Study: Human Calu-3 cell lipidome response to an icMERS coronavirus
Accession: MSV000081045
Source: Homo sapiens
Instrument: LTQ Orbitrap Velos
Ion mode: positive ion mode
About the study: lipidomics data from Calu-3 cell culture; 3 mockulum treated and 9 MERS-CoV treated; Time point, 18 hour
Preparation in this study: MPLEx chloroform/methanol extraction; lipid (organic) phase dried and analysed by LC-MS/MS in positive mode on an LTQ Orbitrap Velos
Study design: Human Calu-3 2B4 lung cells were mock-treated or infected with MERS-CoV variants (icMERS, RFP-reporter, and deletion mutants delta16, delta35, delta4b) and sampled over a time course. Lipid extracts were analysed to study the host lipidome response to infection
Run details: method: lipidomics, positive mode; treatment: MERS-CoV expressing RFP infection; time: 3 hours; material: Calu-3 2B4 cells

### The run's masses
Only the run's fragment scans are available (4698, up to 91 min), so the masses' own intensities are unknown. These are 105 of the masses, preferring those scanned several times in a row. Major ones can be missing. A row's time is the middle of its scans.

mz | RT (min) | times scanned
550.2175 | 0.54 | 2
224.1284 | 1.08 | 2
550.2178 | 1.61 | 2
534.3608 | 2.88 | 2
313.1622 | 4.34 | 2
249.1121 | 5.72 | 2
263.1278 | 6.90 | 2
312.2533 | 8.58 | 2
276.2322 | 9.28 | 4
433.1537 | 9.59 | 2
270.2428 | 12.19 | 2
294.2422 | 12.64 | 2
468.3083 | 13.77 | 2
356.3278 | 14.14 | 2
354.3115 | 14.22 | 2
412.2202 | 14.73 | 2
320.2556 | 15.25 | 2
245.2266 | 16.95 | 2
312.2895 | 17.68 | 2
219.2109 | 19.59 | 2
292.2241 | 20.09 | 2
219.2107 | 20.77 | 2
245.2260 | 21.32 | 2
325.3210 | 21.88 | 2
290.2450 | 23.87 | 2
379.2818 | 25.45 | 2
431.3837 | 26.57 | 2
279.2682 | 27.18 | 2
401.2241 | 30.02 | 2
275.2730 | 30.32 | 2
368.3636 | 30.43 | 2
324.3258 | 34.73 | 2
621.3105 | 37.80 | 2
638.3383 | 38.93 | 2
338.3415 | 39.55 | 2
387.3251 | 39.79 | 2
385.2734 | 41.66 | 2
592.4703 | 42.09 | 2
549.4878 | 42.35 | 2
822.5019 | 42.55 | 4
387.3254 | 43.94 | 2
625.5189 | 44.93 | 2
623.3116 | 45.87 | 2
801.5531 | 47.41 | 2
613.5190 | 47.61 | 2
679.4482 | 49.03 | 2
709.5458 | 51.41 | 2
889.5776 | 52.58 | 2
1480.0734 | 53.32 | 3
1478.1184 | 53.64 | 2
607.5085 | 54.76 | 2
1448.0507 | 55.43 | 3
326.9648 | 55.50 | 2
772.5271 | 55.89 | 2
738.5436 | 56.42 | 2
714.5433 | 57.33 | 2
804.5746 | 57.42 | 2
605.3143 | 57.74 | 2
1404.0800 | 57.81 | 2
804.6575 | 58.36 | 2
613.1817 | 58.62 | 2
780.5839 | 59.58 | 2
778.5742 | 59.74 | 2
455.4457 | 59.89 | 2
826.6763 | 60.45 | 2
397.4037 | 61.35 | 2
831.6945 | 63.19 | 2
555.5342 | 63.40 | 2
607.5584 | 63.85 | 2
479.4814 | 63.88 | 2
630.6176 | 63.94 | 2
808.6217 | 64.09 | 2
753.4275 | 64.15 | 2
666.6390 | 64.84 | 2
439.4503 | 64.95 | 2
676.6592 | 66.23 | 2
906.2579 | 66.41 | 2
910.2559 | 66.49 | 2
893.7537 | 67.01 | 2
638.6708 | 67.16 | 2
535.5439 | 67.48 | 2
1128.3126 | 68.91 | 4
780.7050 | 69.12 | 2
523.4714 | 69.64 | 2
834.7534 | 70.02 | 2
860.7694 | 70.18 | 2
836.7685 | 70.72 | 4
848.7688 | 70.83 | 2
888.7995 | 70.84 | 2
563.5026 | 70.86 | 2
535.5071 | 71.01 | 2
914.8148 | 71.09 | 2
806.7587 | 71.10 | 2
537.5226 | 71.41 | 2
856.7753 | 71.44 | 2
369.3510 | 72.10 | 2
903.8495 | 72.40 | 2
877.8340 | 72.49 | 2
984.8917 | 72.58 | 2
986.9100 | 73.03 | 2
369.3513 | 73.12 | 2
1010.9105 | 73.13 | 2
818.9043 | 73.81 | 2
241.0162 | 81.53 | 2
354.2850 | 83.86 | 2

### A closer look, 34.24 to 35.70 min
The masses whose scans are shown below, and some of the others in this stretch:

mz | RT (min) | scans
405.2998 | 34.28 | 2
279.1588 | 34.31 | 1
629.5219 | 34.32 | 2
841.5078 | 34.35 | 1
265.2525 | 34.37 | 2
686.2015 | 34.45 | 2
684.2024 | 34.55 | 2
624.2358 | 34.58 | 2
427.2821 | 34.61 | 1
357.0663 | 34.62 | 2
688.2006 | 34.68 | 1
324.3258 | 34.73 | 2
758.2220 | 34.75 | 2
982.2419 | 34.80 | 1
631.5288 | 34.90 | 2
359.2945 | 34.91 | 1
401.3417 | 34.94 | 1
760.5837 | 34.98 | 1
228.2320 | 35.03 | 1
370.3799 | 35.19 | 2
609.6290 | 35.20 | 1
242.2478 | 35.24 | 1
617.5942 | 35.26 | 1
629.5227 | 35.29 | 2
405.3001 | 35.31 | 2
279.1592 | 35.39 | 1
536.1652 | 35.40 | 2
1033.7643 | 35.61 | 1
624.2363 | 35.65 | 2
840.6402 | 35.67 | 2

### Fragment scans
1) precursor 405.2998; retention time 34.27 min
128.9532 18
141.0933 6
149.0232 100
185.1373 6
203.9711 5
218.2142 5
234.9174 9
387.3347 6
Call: Tentative composition C25H41O4+. A better scan would help confirm this.
Assigned peaks: 149.0232 = C8H5O3+

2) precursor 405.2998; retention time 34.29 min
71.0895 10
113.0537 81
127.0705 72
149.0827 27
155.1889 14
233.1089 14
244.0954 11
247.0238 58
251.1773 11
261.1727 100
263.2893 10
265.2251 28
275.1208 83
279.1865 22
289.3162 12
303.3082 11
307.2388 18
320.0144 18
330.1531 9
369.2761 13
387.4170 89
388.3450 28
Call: Tentative composition C25H41O4+. A better scan would help confirm this. Some main peaks are unassigned, so the spectrum may be mixed.

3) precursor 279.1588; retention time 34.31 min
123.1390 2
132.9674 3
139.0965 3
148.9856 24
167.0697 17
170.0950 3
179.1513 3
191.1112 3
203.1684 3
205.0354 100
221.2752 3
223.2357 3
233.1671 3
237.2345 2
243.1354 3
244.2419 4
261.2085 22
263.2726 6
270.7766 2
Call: The ion is C16H23O4+. A better scan would help confirm this. Some main peaks are unassigned, so the spectrum may be mixed.

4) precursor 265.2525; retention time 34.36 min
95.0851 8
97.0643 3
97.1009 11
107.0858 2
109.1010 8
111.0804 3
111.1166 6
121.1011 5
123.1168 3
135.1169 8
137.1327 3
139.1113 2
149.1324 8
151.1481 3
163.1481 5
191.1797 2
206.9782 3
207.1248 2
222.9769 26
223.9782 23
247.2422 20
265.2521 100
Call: The ion is C18H33O+.
Assigned peaks: 265.2521 = C18H33O+ (precursor); 247.2422 = C18H31+ loss of H2O; 191.1797 = C14H23+ loss of C4H10O; 163.1481 = C12H19+; 151.1481 = C11H19+; 149.1324 = C11H17+; 139.1113 = C9H15O+; 137.1327 = C10H17+; 135.1169 = C10H15+; 123.1168 = C9H15+; 121.1011 = C9H13+; 111.1166 = C8H15+; 111.0804 = C7H11O+; 109.1010 = C8H13+; 107.0858 = C8H11+; 97.1009 = C7H13+; 97.0643 = C6H9O+; 95.0851 = C7H11+

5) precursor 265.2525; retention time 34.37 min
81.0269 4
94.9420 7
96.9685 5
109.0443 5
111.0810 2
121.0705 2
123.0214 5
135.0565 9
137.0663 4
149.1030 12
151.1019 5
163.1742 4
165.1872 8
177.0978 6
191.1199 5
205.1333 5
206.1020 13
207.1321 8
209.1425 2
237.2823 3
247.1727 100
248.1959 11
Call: Tentative composition C18H33O+. This ion alone may not settle the call. Some main peaks are unassigned, so the spectrum may be mixed.

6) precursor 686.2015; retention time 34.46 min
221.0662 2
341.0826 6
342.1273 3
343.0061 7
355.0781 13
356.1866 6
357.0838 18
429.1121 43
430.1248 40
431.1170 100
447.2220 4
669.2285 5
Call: Reads as siloxane background ion. A better scan would help confirm this.

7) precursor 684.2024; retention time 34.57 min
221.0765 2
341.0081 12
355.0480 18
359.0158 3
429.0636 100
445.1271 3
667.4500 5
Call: Reads as siloxane background ion. A better scan would help confirm this.

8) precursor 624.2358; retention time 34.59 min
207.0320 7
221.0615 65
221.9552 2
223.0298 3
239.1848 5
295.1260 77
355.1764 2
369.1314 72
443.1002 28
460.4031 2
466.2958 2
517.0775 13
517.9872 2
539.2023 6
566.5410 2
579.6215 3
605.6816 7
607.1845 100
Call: Reads as siloxane background ion. A better scan would help confirm this.

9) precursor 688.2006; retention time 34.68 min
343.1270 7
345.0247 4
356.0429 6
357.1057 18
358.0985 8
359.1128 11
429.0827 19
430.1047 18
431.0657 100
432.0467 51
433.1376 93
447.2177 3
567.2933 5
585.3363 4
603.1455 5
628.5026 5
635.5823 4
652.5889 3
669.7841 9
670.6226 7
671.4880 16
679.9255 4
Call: Formula candidates: C34H35NNaO13+ 0.10.

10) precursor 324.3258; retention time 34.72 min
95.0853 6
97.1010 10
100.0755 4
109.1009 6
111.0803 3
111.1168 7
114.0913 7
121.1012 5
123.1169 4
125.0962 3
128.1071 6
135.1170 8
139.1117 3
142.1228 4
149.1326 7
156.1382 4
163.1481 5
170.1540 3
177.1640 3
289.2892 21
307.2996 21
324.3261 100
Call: C21H42NO+; most likely C21H41NO as [M+H]+. No structure assigned. Likely class: Fatty Acyls.
Assigned peaks: 324.3261 = C21H42NO+ (precursor); 307.2996 = C21H39O+ loss of NH3; 289.2892 = C21H37+ loss of H2O + NH3; 177.1640 = C13H21+; 170.1540 = C10H20NO+; 163.1481 = C12H19+; 156.1382 = C9H18NO+; 149.1326 = C11H17+; 142.1228 = C8H16NO+; 139.1117 = C9H15O+; 135.1170 = C10H15+; 128.1071 = C7H14NO+; 125.0962 = C8H13O+; 123.1169 = C9H15+; 121.1012 = C9H13+; 114.0913 = C6H12NO+; 111.1168 = C8H15+; 111.0803 = C7H11O+; 109.1009 = C8H13+; 100.0755 = C5H10NO+; 97.1010 = C7H13+; 95.0853 = C7H11+

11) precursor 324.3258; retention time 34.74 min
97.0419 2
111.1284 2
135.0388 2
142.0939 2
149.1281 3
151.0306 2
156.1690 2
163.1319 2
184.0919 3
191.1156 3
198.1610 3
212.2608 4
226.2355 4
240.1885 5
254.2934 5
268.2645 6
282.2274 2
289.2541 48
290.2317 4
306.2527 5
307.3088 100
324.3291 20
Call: The ion is C21H42NO+. A better scan would help confirm this. Some main peaks are unassigned, so the spectrum may be mixed.

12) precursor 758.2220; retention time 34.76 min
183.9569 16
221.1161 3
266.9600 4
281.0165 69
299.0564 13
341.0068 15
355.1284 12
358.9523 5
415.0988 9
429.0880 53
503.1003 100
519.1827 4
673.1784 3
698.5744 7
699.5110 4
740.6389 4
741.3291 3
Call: Reads as siloxane background ion. A better scan would help confirm this.

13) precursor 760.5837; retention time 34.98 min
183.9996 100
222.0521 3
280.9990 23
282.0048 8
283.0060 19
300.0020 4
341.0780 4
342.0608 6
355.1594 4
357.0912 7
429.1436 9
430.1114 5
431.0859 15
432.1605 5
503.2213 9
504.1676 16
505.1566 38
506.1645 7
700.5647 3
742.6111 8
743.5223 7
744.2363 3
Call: Tentative composition C42H83NO8P+.

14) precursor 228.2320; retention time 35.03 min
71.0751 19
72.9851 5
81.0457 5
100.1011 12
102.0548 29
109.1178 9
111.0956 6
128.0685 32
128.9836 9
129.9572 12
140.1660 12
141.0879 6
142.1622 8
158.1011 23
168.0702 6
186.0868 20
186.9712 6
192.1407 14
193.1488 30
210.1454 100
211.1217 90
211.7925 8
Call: Tentative composition C14H30NO+. A better scan would help confirm this.

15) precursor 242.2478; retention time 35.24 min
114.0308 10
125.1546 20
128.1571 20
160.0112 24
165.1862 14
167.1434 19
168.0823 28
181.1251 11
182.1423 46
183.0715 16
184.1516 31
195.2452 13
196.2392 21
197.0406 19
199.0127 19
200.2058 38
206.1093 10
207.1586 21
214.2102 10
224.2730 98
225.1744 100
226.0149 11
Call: Tentative composition C15H32NO+.

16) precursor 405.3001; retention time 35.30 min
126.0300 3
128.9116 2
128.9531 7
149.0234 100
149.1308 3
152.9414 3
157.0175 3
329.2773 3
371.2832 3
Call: Tentative composition C25H41O4+. Likely class: Benzene and substituted derivatives. A better scan would help confirm this.
Assigned peaks: 149.0234 = C8H5O3+

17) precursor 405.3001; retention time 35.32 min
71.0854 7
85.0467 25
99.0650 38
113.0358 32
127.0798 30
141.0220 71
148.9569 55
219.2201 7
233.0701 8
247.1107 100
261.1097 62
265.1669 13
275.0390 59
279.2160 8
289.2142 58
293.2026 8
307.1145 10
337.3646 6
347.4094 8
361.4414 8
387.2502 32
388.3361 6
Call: Tentative composition C25H41O4+. A better scan would help confirm this. Some main peaks are unassigned, so the spectrum may be mixed.

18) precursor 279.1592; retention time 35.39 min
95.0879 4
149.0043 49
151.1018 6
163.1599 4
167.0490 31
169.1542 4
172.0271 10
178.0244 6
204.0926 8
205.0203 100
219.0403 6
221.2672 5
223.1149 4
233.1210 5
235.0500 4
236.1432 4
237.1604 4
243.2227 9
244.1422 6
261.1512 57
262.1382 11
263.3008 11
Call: Tentative composition C16H23O4+. A better scan would help confirm this. Some main peaks are unassigned, so the spectrum may be mixed.

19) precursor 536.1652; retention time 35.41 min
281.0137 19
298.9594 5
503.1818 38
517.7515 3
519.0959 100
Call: Reads as siloxane background ion. A better scan would help confirm this.

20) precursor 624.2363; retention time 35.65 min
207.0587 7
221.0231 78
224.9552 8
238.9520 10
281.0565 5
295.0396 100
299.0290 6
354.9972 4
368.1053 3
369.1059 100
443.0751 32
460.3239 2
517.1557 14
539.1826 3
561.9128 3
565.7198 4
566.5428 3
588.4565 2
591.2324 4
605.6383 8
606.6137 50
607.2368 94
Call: Reads as siloxane background ion. A better scan would help confirm this.

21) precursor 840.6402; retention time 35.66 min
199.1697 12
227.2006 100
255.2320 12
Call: Tentatively CCCCCCCCCCCC(=O)OCCOCCOCCOCCOCCOCCOCCOCCOCCOCCOC(=O)CCCCCCCCCCC or a related isomer (C44H86O13, [M+NH4]+).
Assigned peaks: 255.2320 = C16H31O2+; 227.2006 = C14H27O2+; 199.1697 = C12H23O2+
Chance of each structure for C44H86O13 [M+NH4]+: CCCCCCCCCCCC(=O)OCCOCCOCCOCCOCCOCCOCCOCCOCCOCCOC(=O)CCCCCCCCCCC, p=39%; CCCCCCCCCCCCCC(=O)OCCOCCOCCOCCOCCOCCOCCOCCOCCOCCOC(=O)CCCCCCCCC (in silico), p=7%; other, p=54%

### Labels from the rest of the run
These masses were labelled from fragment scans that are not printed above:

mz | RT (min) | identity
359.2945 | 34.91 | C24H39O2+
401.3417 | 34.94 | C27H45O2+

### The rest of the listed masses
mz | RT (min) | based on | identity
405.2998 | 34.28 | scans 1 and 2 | tentatively C25H41O4+
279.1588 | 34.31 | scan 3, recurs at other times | probably C16H23O4+ (the spectrum may be mixed) (perhaps background, or a peak's tail)
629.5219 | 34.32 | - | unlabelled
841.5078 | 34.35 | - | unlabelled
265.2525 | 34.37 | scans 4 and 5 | C18H33O+
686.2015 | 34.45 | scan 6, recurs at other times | probably a siloxane background ion (perhaps background, or a peak's tail)
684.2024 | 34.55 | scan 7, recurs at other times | probably a siloxane background ion (perhaps background, or a peak's tail)
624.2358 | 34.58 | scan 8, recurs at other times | probably a siloxane background ion (perhaps background, or a peak's tail)
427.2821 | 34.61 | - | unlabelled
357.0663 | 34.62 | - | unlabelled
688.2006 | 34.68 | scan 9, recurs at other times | unlabelled (perhaps background, or a peak's tail)
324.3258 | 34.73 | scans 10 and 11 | probably C21H41NO [M+H]+
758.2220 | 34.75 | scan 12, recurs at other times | probably a siloxane background ion (perhaps background, or a peak's tail)
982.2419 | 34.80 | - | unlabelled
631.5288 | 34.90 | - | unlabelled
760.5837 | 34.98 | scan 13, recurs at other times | tentatively C42H83NO8P+ (perhaps background, or a peak's tail)
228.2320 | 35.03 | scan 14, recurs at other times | tentatively C14H30NO+ (perhaps background, or a peak's tail)
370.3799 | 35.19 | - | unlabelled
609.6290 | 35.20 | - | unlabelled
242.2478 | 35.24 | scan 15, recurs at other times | tentatively C15H32NO+ (perhaps background, or a peak's tail)
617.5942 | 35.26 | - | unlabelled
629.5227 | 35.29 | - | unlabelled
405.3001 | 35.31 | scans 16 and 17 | tentatively C25H41O4+
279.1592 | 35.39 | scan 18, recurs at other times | tentatively C16H23O4+ (the spectrum may be mixed) (perhaps background, or a peak's tail)
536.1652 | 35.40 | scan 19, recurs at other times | probably a siloxane background ion (perhaps background, or a peak's tail)
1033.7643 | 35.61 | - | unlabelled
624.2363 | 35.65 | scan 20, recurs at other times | probably a siloxane background ion (perhaps background, or a peak's tail)
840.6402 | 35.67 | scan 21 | tentatively CCCCCCCCCCCC(=O)OCCOCCOCCOCCOCCOCCOCCOCCOCCOCCOC(=O)CCCCCCCCCCC or an isomer, C44H86O13 [M+NH4]+, usually a lab contaminant